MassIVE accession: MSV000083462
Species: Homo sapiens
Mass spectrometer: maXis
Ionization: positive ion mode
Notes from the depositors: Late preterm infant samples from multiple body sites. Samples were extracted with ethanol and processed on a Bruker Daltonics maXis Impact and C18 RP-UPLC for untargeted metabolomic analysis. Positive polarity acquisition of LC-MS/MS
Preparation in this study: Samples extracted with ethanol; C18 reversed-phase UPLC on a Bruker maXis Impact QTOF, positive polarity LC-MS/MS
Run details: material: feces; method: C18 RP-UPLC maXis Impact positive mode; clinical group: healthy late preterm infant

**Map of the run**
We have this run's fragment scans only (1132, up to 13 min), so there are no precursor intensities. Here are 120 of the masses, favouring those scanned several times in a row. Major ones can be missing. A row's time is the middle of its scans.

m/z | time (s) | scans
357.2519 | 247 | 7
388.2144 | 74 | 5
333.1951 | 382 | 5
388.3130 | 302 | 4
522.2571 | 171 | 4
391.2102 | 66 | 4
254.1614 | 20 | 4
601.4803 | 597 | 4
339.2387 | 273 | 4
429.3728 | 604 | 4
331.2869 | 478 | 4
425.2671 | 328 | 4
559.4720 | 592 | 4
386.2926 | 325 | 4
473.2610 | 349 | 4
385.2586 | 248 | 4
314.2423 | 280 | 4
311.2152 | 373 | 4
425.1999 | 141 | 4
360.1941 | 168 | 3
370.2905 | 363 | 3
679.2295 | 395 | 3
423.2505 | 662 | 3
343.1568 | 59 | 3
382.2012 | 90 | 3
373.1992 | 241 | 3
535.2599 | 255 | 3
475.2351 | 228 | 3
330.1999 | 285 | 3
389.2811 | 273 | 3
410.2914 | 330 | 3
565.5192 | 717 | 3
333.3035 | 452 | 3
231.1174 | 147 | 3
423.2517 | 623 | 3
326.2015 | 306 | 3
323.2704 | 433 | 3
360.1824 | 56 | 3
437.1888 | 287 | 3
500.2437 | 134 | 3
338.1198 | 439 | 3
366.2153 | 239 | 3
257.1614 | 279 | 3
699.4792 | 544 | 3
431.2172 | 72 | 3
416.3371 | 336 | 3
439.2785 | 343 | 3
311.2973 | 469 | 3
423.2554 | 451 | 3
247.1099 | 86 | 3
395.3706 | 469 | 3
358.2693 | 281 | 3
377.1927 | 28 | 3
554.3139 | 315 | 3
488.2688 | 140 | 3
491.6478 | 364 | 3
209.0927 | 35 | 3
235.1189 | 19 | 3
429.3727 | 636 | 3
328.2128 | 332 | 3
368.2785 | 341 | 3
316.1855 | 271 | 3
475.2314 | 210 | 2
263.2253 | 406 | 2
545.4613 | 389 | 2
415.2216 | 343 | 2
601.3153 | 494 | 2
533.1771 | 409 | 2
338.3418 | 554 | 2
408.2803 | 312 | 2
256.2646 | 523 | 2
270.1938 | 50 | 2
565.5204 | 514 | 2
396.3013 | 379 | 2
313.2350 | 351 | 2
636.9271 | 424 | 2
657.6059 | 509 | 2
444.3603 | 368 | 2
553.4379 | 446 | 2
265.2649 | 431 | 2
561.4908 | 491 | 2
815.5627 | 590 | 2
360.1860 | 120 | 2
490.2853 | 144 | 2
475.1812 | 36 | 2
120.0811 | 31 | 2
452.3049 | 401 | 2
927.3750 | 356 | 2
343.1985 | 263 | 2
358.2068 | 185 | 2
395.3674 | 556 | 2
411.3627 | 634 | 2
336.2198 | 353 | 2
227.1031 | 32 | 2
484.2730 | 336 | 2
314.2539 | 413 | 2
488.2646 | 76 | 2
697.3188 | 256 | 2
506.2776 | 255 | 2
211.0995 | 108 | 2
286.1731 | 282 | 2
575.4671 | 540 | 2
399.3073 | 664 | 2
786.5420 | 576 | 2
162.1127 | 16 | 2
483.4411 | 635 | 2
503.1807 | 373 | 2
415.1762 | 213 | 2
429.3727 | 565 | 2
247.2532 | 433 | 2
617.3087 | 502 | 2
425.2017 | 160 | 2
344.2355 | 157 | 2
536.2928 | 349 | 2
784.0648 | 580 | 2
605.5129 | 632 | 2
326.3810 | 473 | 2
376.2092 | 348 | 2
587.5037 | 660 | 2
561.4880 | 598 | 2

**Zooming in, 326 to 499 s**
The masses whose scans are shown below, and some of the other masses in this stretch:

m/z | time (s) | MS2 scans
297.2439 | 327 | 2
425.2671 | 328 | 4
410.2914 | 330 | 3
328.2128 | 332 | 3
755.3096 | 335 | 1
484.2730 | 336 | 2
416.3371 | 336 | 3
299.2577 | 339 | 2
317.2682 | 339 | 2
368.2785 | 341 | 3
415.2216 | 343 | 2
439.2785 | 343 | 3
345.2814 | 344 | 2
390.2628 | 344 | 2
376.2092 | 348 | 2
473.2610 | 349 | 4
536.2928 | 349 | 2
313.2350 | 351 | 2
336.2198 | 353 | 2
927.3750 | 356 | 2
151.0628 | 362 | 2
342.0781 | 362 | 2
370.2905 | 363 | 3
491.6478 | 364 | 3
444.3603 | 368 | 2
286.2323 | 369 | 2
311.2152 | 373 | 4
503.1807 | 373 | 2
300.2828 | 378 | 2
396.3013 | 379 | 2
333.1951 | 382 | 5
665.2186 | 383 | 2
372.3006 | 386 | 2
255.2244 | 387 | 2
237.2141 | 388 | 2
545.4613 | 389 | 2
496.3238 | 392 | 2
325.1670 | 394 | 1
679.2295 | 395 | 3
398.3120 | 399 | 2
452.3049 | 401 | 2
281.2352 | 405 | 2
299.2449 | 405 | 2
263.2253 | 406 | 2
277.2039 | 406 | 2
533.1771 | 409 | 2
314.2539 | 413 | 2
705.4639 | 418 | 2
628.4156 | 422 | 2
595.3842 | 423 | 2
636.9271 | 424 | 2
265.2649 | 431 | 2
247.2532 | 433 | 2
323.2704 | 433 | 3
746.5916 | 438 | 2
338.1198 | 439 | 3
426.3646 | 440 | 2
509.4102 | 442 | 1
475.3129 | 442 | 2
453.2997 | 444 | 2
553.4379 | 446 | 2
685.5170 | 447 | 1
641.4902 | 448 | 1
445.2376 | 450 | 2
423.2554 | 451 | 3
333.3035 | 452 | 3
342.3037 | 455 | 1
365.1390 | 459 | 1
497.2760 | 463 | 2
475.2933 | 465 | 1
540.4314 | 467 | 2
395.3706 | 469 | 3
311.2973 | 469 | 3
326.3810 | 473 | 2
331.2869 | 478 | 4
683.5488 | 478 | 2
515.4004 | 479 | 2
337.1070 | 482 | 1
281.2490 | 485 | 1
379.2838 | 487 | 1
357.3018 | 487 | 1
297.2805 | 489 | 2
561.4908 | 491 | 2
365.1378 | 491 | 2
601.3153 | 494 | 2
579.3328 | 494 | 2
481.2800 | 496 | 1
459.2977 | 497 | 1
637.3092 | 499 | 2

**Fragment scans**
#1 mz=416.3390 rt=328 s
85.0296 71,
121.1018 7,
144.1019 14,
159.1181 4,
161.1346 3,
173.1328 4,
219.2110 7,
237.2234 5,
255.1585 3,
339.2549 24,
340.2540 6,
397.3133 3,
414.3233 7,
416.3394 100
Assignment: Lipid: CAR 16:0;O (C23H45NO5, [M+H]+).
Fragment ions:
  m/z 85.0296 C4H5O2+
  m/z 121.1018 C9H13+
  m/z 144.1019 C7H14NO2+
  m/z 159.1181 C12H15+
  m/z 161.1346 C12H17+
  m/z 173.1328 C13H17+
  m/z 219.2110 C16H27+
  m/z 237.2234 C16H29O+
  m/z 339.2549 C20H35O4+
  m/z 416.3394 C23H46NO5+ precursor

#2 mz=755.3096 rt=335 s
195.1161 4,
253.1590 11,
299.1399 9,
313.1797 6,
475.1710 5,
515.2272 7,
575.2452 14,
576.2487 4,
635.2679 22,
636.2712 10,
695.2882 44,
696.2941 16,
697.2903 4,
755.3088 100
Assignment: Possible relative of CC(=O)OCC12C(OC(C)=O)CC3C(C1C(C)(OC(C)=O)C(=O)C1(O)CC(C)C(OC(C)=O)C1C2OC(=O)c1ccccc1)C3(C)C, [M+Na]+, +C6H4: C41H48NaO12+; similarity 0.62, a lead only. Neutral losses: C2H4O2 to 695.2882, C6H12O6 to 575.2452.

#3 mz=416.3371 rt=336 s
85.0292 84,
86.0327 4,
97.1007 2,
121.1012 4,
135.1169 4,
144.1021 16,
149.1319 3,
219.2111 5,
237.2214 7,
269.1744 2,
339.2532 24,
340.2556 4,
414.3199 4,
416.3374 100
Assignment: Level 3: CAR 16:0;O | C23H45NO5 | [M+H]+. The places of the oxygens and of any double bond are not determined.
Fragment ions:
  m/z 85.0292 C4H5O2+
  m/z 121.1012 C9H13+
  m/z 135.1169 C10H15+
  m/z 144.1021 C7H14NO2+
  m/z 219.2111 C16H27+
  m/z 237.2214 C16H29O+
  m/z 339.2532 C20H35O4+
  m/z 416.3374 C23H46NO5+ precursor

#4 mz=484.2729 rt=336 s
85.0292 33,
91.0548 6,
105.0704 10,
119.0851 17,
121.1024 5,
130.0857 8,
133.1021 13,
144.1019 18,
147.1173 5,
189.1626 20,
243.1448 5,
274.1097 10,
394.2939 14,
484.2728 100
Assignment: Tentative composition C21H42NO11+. The call may need more than this one scan.
Fragment ions:
  m/z 85.0292 C4H5O2+
  m/z 91.0548 C7H7+
  m/z 105.0704 C8H9+
  m/z 119.0851 C9H11+
  m/z 121.1024 C9H13+
  m/z 133.1021 C10H13+
  m/z 147.1173 C11H15+
  m/z 189.1626 C14H21+
  m/z 484.2728 C21H42NO11+ precursor

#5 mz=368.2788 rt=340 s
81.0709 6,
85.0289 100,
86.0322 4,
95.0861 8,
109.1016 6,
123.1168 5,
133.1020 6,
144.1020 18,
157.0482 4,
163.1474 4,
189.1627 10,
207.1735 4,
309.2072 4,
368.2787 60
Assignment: CAR 14:2, C21H37NO4, [M+H]+; acylcarnitine by its class-specific fragments.
Fragment ions:
  m/z 81.0709 C6H9+
  m/z 85.0289 C4H5O2+
  m/z 95.0861 C7H11+
  m/z 109.1016 C8H13+
  m/z 123.1168 C9H15+
  m/z 133.1020 C10H13+
  m/z 144.1020 C7H14NO2+
  m/z 163.1474 C12H19+
  m/z 189.1627 C14H21+
  m/z 368.2787 C21H38NO4+ precursor

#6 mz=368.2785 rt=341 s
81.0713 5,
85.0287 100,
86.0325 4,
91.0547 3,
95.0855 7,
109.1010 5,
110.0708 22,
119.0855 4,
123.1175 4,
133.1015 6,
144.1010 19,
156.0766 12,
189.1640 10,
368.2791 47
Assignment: CAR 14:2, C21H37NO4, [M+H]+; acylcarnitine by its class-specific fragments.
Fragment ions:
  m/z 81.0713 C6H9+
  m/z 85.0287 C4H5O2+
  m/z 95.0855 C7H11+
  m/z 109.1010 C8H13+
  m/z 123.1175 C9H15+
  m/z 133.1015 C10H13+
  m/z 144.1010 C7H14NO2+
  m/z 189.1640 C14H21+

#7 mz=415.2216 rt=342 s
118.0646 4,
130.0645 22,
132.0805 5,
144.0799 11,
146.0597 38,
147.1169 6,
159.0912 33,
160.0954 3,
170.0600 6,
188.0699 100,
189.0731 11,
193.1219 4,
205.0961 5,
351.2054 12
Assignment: Likely formula C23H30N2O5 ([M+H]+, ion C23H31N2O5+).
Fragment ions:
  m/z 118.0646 C8H8N+
  m/z 130.0645 C9H8N+
  m/z 132.0805 C9H10N+
  m/z 144.0799 C10H10N+
  m/z 146.0597 C9H8NO+
  m/z 147.1169 C11H15+
  m/z 159.0912 C10H11N2+
  m/z 170.0600 C11H8NO+
  m/z 188.0699 C11H10NO2+
  m/z 205.0961 C11H13N2O2+

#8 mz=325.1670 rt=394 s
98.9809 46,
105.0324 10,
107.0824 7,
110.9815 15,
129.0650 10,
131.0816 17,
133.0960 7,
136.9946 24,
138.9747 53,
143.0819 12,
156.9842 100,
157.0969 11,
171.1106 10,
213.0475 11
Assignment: By mass alone: 133.0960 C5H13N2O2+.

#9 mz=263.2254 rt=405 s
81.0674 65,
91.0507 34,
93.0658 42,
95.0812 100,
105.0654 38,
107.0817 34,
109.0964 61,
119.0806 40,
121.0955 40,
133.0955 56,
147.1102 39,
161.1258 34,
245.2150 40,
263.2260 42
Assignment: Neutral losses: H2O to 245.2150.

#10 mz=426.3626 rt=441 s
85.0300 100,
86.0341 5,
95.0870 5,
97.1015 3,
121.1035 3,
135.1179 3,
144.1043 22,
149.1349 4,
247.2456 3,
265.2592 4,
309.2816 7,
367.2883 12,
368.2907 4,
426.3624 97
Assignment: Composition C25H48NO4+; not identified further.
Fragment ions:
  m/z 85.0300 C4H5O2+
  m/z 95.0870 C7H11+
  m/z 144.1043 C7H14NO2+
  m/z 149.1349 C11H17+
  m/z 309.2816 C20H37O2+
  m/z 367.2883 C22H39O4+ (C3H9N lost)
  m/z 426.3624 C25H48NO4+ precursor

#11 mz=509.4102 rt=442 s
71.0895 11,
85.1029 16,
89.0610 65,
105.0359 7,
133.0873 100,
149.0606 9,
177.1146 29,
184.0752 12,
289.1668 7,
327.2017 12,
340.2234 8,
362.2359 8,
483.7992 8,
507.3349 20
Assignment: Likely formula C27H56O8 ([M+H]+, ion C27H57O8+). This scan alone may not settle the call.
Fragment ions:
  m/z 85.1029 C6H13+
  m/z 149.0606 C9H9O2+
  m/z 327.2017 C14H31O8+
Possible structures for C27H56O8 [M+H]+ (probability):
  CCCCCCCCCCCCCOCCOCCOCCOCCOCCOCCOCCO 0.10
  CC(C)CCCCCCCCCCOCCOCCOCCOCCOCCOCCOCCO 0.08
  none of these 0.82

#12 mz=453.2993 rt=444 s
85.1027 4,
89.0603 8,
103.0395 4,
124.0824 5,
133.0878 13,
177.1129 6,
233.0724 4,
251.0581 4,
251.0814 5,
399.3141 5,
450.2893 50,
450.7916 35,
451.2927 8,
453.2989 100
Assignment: By mass alone: 89.0603 C4H9O2+, 85.1027 C6H13+.

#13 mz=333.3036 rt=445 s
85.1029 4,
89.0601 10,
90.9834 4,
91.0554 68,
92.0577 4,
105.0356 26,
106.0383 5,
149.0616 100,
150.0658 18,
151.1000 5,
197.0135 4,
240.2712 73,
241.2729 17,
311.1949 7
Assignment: Tentative composition C19H41O4+. This scan alone may not settle the call. Some main peaks are unassigned, so the spectrum may be mixed.

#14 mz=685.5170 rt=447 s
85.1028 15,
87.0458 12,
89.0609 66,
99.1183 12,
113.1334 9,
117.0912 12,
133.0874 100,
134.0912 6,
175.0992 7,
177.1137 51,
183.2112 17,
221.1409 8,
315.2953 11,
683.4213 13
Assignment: Likely formula C35H72O12 ([M+H]+, ion C35H73O12+).
Fragment ions:
  m/z 85.1028 C6H13+
  m/z 87.0458 C4H7O2+
  m/z 89.0609 C4H9O2+
  m/z 99.1183 C7H15+
  m/z 113.1334 C8H17+
  m/z 117.0912 C6H13O2+
  m/z 133.0874 C6H13O3+
  m/z 177.1137 C8H17O4+
  m/z 183.2112 C13H27+
  m/z 221.1409 C10H21O5+
Possible structures for C35H72O12 [M+H]+ (probability):
  CCCCCCCCCCCCCOCCOCCOCCOCCOCCOCCOCCOCCOCCOCCOCCO 0.42
  CC(C)CCCCCCCCCCOCCOCCOCCOCCOCCOCCOCCOCCOCCOCCOCCO 0.05
  none of these 0.53

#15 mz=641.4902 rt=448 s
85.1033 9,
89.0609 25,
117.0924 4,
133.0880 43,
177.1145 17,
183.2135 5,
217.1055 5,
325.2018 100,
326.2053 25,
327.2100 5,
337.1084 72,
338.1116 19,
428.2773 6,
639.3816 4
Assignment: Likely formula C33H68O11 ([M+H]+, ion C33H69O11+). This scan alone may not settle the call.
Fragment ions:
  m/z 85.1033 C6H13+
  m/z 89.0609 C4H9O2+
  m/z 133.0880 C6H13O3+
  m/z 177.1145 C8H17O4+
  m/z 217.1055 C10H17O5+
  m/z 325.2018 C18H29O5+
Possible structures for C33H68O11 [M+H]+ (probability):
  C13-Alcohol-10-ethoxylate, CCCCCCCCCCCCCOCCOCCOCCOCCOCCOCCOCCOCCOCCOCCO 0.27
  none of these 0.73

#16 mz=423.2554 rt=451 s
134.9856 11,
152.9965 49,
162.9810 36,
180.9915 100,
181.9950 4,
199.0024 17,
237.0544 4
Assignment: [M+H]+ of C20H39O7P; best candidate, uncertain: dibutyl 2-dibutoxyphosphorylbutanedioate, CCCCOC(=O)CC(C(=O)OCCCC)P(=O)(OCCCC)OCCCC. This scan alone may not settle the call.
Fragment ions:
  m/z 134.9856 C3H4O4P+
  m/z 152.9965 C3H6O5P+
  m/z 162.9810 C4H4O5P+
  m/z 180.9915 C4H6O6P+
  m/z 237.0544 C8H14O6P+
Possible structures for C20H39O7P [M+H]+ (probability):
  dibutyl 2-dibutoxyphosphorylbutanedioate, CCCCOC(=O)CC(C(=O)OCCCC)P(=O)(OCCCC)OCCCC 0.53
  none of these 0.47

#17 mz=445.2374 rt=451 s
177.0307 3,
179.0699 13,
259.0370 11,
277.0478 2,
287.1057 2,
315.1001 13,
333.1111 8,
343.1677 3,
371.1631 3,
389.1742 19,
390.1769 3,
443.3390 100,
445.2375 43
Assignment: Elutes with scan 16, and together they fit one molecule, C20H39O7P, as [M+H]+ there and [M+Na]+ here. The ion is then C20H39NaO7P+.

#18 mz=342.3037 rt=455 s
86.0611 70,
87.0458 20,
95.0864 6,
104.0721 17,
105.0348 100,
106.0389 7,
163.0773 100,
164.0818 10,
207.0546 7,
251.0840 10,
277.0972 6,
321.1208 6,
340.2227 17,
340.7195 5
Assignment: Tentative composition C20H40NO3+.
Fragment ions:
  m/z 86.0611 C4H8NO+
  m/z 87.0458 C4H7O2+
  m/z 95.0864 C7H11+
  m/z 104.0721 C4H10NO2+
  m/z 105.0348 C7H5O+

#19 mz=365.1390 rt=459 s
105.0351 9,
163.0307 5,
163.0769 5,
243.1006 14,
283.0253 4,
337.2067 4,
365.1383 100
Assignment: Tentative composition C20H22NaO5+. This scan alone may not settle the call.
Fragment ions:
  m/z 105.0351 C7H5O+
  m/z 163.0769 C10H11O2+
  m/z 365.1383 C20H22NaO5+ precursor

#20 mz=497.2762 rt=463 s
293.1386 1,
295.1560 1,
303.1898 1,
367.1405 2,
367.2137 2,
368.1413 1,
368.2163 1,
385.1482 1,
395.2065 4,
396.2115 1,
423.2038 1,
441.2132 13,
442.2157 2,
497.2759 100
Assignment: Tentative composition C24H42NaO9+. This scan alone may not settle the call.
Fragment ions:
  m/z 293.1386 C14H22NaO5+
  m/z 367.1405 C16H24NaO8+
  m/z 385.1482 C16H26NaO9+
  m/z 423.2038 C20H32NaO8+ (C4H10O lost)
  m/z 441.2132 C20H34NaO9+ (C4H8 lost)
  m/z 497.2759 C24H42NaO9+ precursor

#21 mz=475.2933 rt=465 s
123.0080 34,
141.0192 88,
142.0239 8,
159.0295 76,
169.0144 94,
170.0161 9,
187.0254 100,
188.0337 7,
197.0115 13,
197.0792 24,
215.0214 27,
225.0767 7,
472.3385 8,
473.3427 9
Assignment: Likely formula C24H42O9 ([M+H]+, ion C24H43O9+).
Fragment ions:
  m/z 141.0192 C6H5O4+
  m/z 159.0295 C6H7O5+
  m/z 169.0144 C7H5O5+
  m/z 187.0254 C7H7O6+
  m/z 215.0214 C8H7O7+
  m/z 225.0767 C11H13O5+
Possible structures for C24H42O9 [M+H]+ (probability):
  CCCCOC(=O)CC(C(=O)OCCCC)C(C(=O)OCCCC)C(O)C(=O)OCCCC (in silico) 0.12
  none of these 0.88

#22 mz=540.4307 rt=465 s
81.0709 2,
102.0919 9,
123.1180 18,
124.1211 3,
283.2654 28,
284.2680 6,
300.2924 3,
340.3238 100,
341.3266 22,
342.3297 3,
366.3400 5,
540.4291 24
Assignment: Likely formula C31H57NO6 ([M+H]+, ion C31H58NO6+). Likely class: Fatty Acyls.
Fragment ions:
  m/z 102.0919 C5H12NO+
  m/z 123.1180 C9H15+
  m/z 283.2654 C18H35O2+
  m/z 340.3238 C21H42NO2+
  m/z 366.3400 C23H44NO2+
  m/z 540.4291 C31H58NO6+ precursor
Possible structures for C31H57NO6 [M+H]+ (probability):
  CCCCCCCCCCCCCCCC(=O)OCCN1C(C)(C)CC(OC(=O)CCC(=O)O)CC1(C)C (in silico) 0.23
  none of these 0.77

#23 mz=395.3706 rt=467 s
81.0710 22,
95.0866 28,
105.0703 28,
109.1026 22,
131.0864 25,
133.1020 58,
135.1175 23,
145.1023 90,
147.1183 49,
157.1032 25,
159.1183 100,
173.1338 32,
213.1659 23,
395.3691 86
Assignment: Tentative composition C29H47+.
Fragment ions:
  m/z 81.0710 C6H9+
  m/z 95.0866 C7H11+
  m/z 105.0703 C8H9+
  m/z 109.1026 C8H13+
  m/z 131.0864 C10H11+
  m/z 133.1020 C10H13+
  m/z 135.1175 C10H15+
  m/z 145.1023 C11H13+
  m/z 147.1183 C11H15+
  m/z 157.1032 C12H13+
  m/z 159.1183 C12H15+
  m/z 173.1338 C13H17+
  m/z 213.1659 C16H21+
  m/z 395.3691 C29H47+ precursor
Possible structures (probability):
  Ikshusterol, CCC(CCC(C)C1CCC2C3C(O)C=C4CC(O)CCC4(C)C3CCC12C)C(C)C as [M+H-2H2O]+ 0.19
  Stigmast-4-ene-3,6-diol, CCC(CCC(C)C1CCC2C3CC(O)C4=CC(O)CCC4(C)C3CCC12C)C(C)C as [M+H-2H2O]+ 0.04
  CCC(CCC(C)C1CCC2C3C=CC4=CC=CCC4(C)C3CCC12C)C(C)C as [M+H]+ 0.04
  none of these 0.73

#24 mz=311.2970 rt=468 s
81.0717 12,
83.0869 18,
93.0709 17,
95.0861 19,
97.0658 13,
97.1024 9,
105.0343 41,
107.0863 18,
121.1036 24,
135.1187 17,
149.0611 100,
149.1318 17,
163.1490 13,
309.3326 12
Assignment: Tentative composition C20H39O2+. The call may need more than this one scan.

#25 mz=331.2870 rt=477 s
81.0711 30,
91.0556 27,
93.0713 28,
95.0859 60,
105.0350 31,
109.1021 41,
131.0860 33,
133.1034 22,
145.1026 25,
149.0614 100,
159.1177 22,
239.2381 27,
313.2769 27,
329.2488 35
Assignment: Composition C19H39O4+; not identified further.
Fragment ions:
  m/z 81.0711 C6H9+
  m/z 91.0556 C7H7+
  m/z 93.0713 C7H9+
  m/z 95.0859 C7H11+
  m/z 109.1021 C8H13+
  m/z 131.0860 C10H11+
  m/z 133.1034 C10H13+
  m/z 145.1026 C11H13+
  m/z 159.1177 C12H15+
  m/z 239.2381 C16H31O+ (C3H8O3 lost)
  m/z 313.2769 C19H37O3+ (H2O lost)

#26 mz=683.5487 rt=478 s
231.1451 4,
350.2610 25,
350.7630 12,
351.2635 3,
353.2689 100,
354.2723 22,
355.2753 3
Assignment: Composition C38H76NaO8+; not identified further. This scan alone may not settle the call.

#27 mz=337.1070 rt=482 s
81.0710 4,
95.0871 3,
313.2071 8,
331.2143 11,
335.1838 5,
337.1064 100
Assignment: Composition C18H18NaO5+; not identified further. This ion alone may not settle the call.

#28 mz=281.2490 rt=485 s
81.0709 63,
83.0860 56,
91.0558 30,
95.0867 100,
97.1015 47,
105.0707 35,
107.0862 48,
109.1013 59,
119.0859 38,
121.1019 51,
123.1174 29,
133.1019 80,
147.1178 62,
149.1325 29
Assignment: A weak lead: FA 18:1;O, C18H34O3, [M+H-H2O]+.
Fragment ions:
  m/z 81.0709 C6H9+
  m/z 83.0860 C6H11+
  m/z 91.0558 C7H7+
  m/z 95.0867 C7H11+
  m/z 97.1015 C7H13+
  m/z 105.0707 C8H9+
  m/z 107.0862 C8H11+
  m/z 109.1013 C8H13+
  m/z 119.0859 C9H11+
  m/z 121.1019 C9H13+
  m/z 123.1174 C9H15+
  m/z 133.1019 C10H13+
  m/z 147.1178 C11H15+
  m/z 149.1325 C11H17+

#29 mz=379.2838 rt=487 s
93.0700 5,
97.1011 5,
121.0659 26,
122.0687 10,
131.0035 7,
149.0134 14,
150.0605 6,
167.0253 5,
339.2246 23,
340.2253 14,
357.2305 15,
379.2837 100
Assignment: Tentative composition C23H39O4+. This scan alone may not settle the call.

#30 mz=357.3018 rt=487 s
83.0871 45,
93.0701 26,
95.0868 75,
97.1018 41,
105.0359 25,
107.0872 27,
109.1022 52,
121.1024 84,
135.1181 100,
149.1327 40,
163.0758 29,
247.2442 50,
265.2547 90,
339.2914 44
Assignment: [M+H]+ of MG 18:1, C21H40O4; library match, given at the level the spectrum supports.
Fragment ions:
  m/z 83.0871 C6H11+
  m/z 93.0701 C7H9+
  m/z 95.0868 C7H11+
  m/z 97.1018 C7H13+
  m/z 107.0872 C8H11+
  m/z 109.1022 C8H13+
  m/z 121.1024 C9H13+
  m/z 135.1181 C10H15+
  m/z 149.1327 C11H17+
  m/z 247.2442 C18H31+
  m/z 265.2547 C18H33O+ (C3H8O3 lost)
  m/z 339.2914 C21H39O3+ (H2O lost)

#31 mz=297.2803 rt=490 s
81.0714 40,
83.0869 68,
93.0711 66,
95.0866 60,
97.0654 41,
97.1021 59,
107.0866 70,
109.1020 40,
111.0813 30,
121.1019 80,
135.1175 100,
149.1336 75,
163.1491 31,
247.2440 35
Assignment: Likely formula C19H36O2 ([M+H]+, ion C19H37O2+).
Fragment ions:
  m/z 81.0714 C6H9+
  m/z 83.0869 C6H11+
  m/z 93.0711 C7H9+
  m/z 95.0866 C7H11+
  m/z 97.0654 C6H9O+
  m/z 97.1021 C7H13+
  m/z 107.0866 C8H11+
  m/z 109.1020 C8H13+
  m/z 111.0813 C7H11O+
  m/z 121.1019 C9H13+
  m/z 135.1175 C10H15+
  m/z 149.1336 C11H17+
  m/z 163.1491 C12H19+
  m/z 247.2440 C18H31+

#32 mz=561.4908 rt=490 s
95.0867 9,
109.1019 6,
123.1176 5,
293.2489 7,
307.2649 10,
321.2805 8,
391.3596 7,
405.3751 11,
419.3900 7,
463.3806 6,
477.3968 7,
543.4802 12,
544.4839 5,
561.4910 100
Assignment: Tentative composition C36H65O4+.
Fragment ions:
  m/z 95.0867 C7H11+
  m/z 109.1019 C8H13+
  m/z 123.1176 C9H15+
  m/z 293.2489 C19H33O2+
  m/z 307.2649 C20H35O2+
  m/z 321.2805 C21H37O2+
  m/z 391.3596 C26H47O2+
  m/z 405.3751 C27H49O2+
  m/z 419.3900 C28H51O2+
  m/z 463.3806 C29H51O4+ (C7H14 lost)
  m/z 477.3968 C30H53O4+ (C6H12 lost)
  m/z 543.4802 C36H63O3+ (H2O lost)
  m/z 561.4910 C36H65O4+ precursor

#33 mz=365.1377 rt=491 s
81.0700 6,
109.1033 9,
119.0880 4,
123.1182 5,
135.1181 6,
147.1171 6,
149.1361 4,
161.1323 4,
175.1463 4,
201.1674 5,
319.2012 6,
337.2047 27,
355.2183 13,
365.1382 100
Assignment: Tentative composition C20H22NaO5+. This scan alone may not settle the call.

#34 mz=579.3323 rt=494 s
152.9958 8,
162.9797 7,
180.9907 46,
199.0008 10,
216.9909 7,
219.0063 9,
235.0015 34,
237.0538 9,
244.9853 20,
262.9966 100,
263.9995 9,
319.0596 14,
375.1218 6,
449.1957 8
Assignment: Likely formula C28H51O10P ([M+H]+, ion C28H52O10P+). This scan alone may not settle the call.
Fragment ions:
  m/z 152.9958 C3H6O5P+
  m/z 162.9797 C4H4O5P+
  m/z 180.9907 C4H6O6P+
  m/z 199.0008 C4H8O7P+
  m/z 216.9909 C7H6O6P+
  m/z 244.9853 C8H6O7P+
  m/z 449.1957 C20H34O9P+
Possible structures for C28H51O10P [M+H]+ (probability):
  CCCCOC(=O)CC(C(=O)OCCCC)P(=O)(OCCCC)C(CC(=O)OCCCC)C(=O)OCCCC (in silico) 0.13
  none of these 0.87

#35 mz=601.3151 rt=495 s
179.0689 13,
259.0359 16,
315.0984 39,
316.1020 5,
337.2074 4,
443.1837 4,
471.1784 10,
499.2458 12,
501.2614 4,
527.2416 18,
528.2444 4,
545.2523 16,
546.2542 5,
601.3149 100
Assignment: Elutes with scan 34, and together they fit one molecule, C28H51O10P, as [M+H]+ there and [M+Na]+ here. That would make the ion C28H51NaO10P+.
Fragment ions:
  m/z 179.0689 C8H12NaO3+
  m/z 443.1837 C19H33NaO8P+
  m/z 471.1784 C20H33NaO9P+
  m/z 527.2416 C24H41NaO9P+ (C4H10O lost)
  m/z 545.2523 C24H43NaO10P+ (C4H8 lost)
  m/z 601.3149 C28H51NaO10P+ precursor

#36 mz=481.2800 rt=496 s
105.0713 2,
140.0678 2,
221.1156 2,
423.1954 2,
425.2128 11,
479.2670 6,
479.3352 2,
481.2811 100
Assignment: Tentative composition C32H37N2O2+. This scan alone may not settle the call.

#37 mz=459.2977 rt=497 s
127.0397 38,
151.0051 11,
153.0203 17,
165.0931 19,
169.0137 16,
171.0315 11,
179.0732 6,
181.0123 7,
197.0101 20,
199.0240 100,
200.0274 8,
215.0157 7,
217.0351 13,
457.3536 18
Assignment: Likely formula C24H42O8 ([M+H]+, ion C24H43O8+). This scan alone may not settle the call.
Fragment ions:
  m/z 127.0397 C6H7O3+
  m/z 153.0203 C7H5O4+
  m/z 165.0931 C10H13O2+
  m/z 169.0137 C7H5O5+
  m/z 181.0123 C8H5O5+
  m/z 197.0101 C8H5O6+
  m/z 199.0240 C8H7O6+
  m/z 217.0351 C8H9O7+
Possible structures for C24H42O8 [M+H]+ (probability):
  tetrabutyl butane-1,2,3,4-tetracarboxylate, CCCCOC(=O)CC(C(=O)OCCCC)C(CC(=O)OCCCC)C(=O)OCCCC 0.30
  tetrakis(2-methylpropyl) butane-1,2,3,4-tetracarboxylate, CC(C)COC(=O)CC(C(=O)OCC(C)C)C(CC(=O)OCC(C)C)C(=O)OCC(C)C 0.10
  tetrabutan-2-yl butane-1,2,3,4-tetracarboxylate, CCC(C)OC(=O)CC(C(=O)OC(C)CC)C(CC(=O)OC(C)CC)C(=O)OC(C)CC 0.04
  tetratert-butyl butane-1,2,3,4-tetracarboxylate, CC(C)(C)OC(=O)CC(C(=O)OC(C)(C)C)C(CC(=O)OC(C)(C)C)C(=O)OC(C)(C)C 0.03
  none of these 0.53

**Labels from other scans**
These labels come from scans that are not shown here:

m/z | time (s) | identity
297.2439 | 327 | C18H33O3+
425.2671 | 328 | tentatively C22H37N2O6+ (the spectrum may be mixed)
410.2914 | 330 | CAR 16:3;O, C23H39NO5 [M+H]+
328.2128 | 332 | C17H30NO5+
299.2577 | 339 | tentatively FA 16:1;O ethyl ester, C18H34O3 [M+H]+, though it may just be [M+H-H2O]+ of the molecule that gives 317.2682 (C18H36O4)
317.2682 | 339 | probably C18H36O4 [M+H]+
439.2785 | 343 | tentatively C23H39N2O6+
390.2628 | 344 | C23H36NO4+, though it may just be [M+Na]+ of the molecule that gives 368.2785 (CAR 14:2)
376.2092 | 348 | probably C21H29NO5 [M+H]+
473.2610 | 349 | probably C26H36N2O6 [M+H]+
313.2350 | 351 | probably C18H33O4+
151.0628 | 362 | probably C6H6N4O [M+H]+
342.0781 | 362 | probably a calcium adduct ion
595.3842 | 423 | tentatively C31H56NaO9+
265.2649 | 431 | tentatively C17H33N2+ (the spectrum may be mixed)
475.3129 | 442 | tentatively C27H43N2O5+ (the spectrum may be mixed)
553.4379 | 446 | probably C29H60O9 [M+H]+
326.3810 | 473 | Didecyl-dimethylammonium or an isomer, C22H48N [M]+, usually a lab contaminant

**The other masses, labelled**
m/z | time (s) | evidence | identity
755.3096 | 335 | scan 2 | unlabelled
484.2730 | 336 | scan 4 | tentatively C21H42NO11+
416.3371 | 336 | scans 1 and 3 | CAR 16:0;O, C23H45NO5 [M+H]+
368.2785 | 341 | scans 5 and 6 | CAR 14:2, C21H37NO4 [M+H]+
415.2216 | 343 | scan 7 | probably C23H30N2O5 [M+H]+
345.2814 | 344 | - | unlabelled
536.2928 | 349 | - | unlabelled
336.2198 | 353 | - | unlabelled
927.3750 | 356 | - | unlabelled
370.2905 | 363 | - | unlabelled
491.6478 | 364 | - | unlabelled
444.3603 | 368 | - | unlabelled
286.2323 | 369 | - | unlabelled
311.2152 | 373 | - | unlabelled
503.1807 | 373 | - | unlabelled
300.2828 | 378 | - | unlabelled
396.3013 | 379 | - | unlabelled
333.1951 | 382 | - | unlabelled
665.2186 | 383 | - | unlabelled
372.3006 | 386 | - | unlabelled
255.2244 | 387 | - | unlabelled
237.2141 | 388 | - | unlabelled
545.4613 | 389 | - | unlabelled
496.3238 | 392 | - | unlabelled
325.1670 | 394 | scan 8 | unlabelled
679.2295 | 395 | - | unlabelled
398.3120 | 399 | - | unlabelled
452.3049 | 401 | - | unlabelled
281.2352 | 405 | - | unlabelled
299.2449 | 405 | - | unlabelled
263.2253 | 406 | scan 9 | unlabelled
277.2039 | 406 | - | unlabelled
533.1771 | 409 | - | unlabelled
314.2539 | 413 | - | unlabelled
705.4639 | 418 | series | probably an ethoxylated polymer, in a series with steps of C2H4O
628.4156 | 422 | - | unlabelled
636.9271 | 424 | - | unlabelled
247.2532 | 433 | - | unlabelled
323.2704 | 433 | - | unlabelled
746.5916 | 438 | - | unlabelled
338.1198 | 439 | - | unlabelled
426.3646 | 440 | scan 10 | C25H48NO4+
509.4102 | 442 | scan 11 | probably C27H56O8 [M+H]+
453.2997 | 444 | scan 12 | unlabelled
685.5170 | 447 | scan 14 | probably C35H72O12 [M+H]+
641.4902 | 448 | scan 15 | probably C33H68O11 [M+H]+
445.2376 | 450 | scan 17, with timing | probably [M+Na]+ of the molecule that gives 423.2554 (tentatively dibutyl 2-dibutoxyphosphorylbutanedioate), usually a lab contaminant
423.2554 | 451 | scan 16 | tentatively dibutyl 2-dibutoxyphosphorylbutanedioate, C20H39O7P [M+H]+, usually a lab contaminant
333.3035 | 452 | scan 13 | tentatively C19H41O4+ (the spectrum may be mixed)
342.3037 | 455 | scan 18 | tentatively C20H40NO3+
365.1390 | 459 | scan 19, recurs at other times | tentatively C20H22NaO5+ (perhaps background, or a peak's tail)
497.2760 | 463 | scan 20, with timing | probably [M+Na]+ of the molecule that gives 475.2933 (C24H42O9)
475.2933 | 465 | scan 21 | probably C24H42O9 [M+H]+
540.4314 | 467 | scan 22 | probably C31H57NO6 [M+H]+
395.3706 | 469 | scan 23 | tentatively C29H47+
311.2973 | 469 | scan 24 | tentatively C20H39O2+
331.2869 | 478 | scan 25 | C19H39O4+
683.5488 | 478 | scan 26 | probably C38H76NaO8+
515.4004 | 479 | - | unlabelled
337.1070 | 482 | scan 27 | probably C18H18NaO5+
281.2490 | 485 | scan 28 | tentatively FA 18:1;O, C18H34O3 [M+H-H2O]+
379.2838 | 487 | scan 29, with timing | tentatively C23H39O4+, though it may just be [M+Na]+ of the molecule that gives 357.3018 (putatively MG 18:1)
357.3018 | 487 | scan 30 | putatively MG 18:1, C21H40O4 [M+H]+
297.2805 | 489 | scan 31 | probably C19H36O2 [M+H]+
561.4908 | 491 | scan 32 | tentatively C36H65O4+
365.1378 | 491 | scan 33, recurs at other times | tentatively C20H22NaO5+ (perhaps background, or a peak's tail)
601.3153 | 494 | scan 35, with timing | probably [M+Na]+ of the molecule that gives 579.3328 (C28H51O10P)
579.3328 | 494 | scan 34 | probably C28H51O10P [M+H]+
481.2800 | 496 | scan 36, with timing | tentatively C32H37N2O2+, though it may just be [M+Na]+ of the molecule that gives 459.2977 (C24H42O8)
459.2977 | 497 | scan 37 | probably C24H42O8 [M+H]+
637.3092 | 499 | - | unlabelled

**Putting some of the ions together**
- At 451 s, 2 masses probably come from one molecule, tentatively dibutyl 2-dibutoxyphosphorylbutanedioate (C20H39O7P), usually a lab contaminant: 423.2554 [M+H]+ and 445.2376 [M+Na]+.
- At 465 s, 2 masses probably come from one molecule, C24H42O9: 475.2933 [M+H]+ and 497.2760 [M+Na]+.
- At 494 s, 2 masses probably come from one molecule, C28H51O10P: 579.3328 [M+H]+ and 601.3153 [M+Na]+.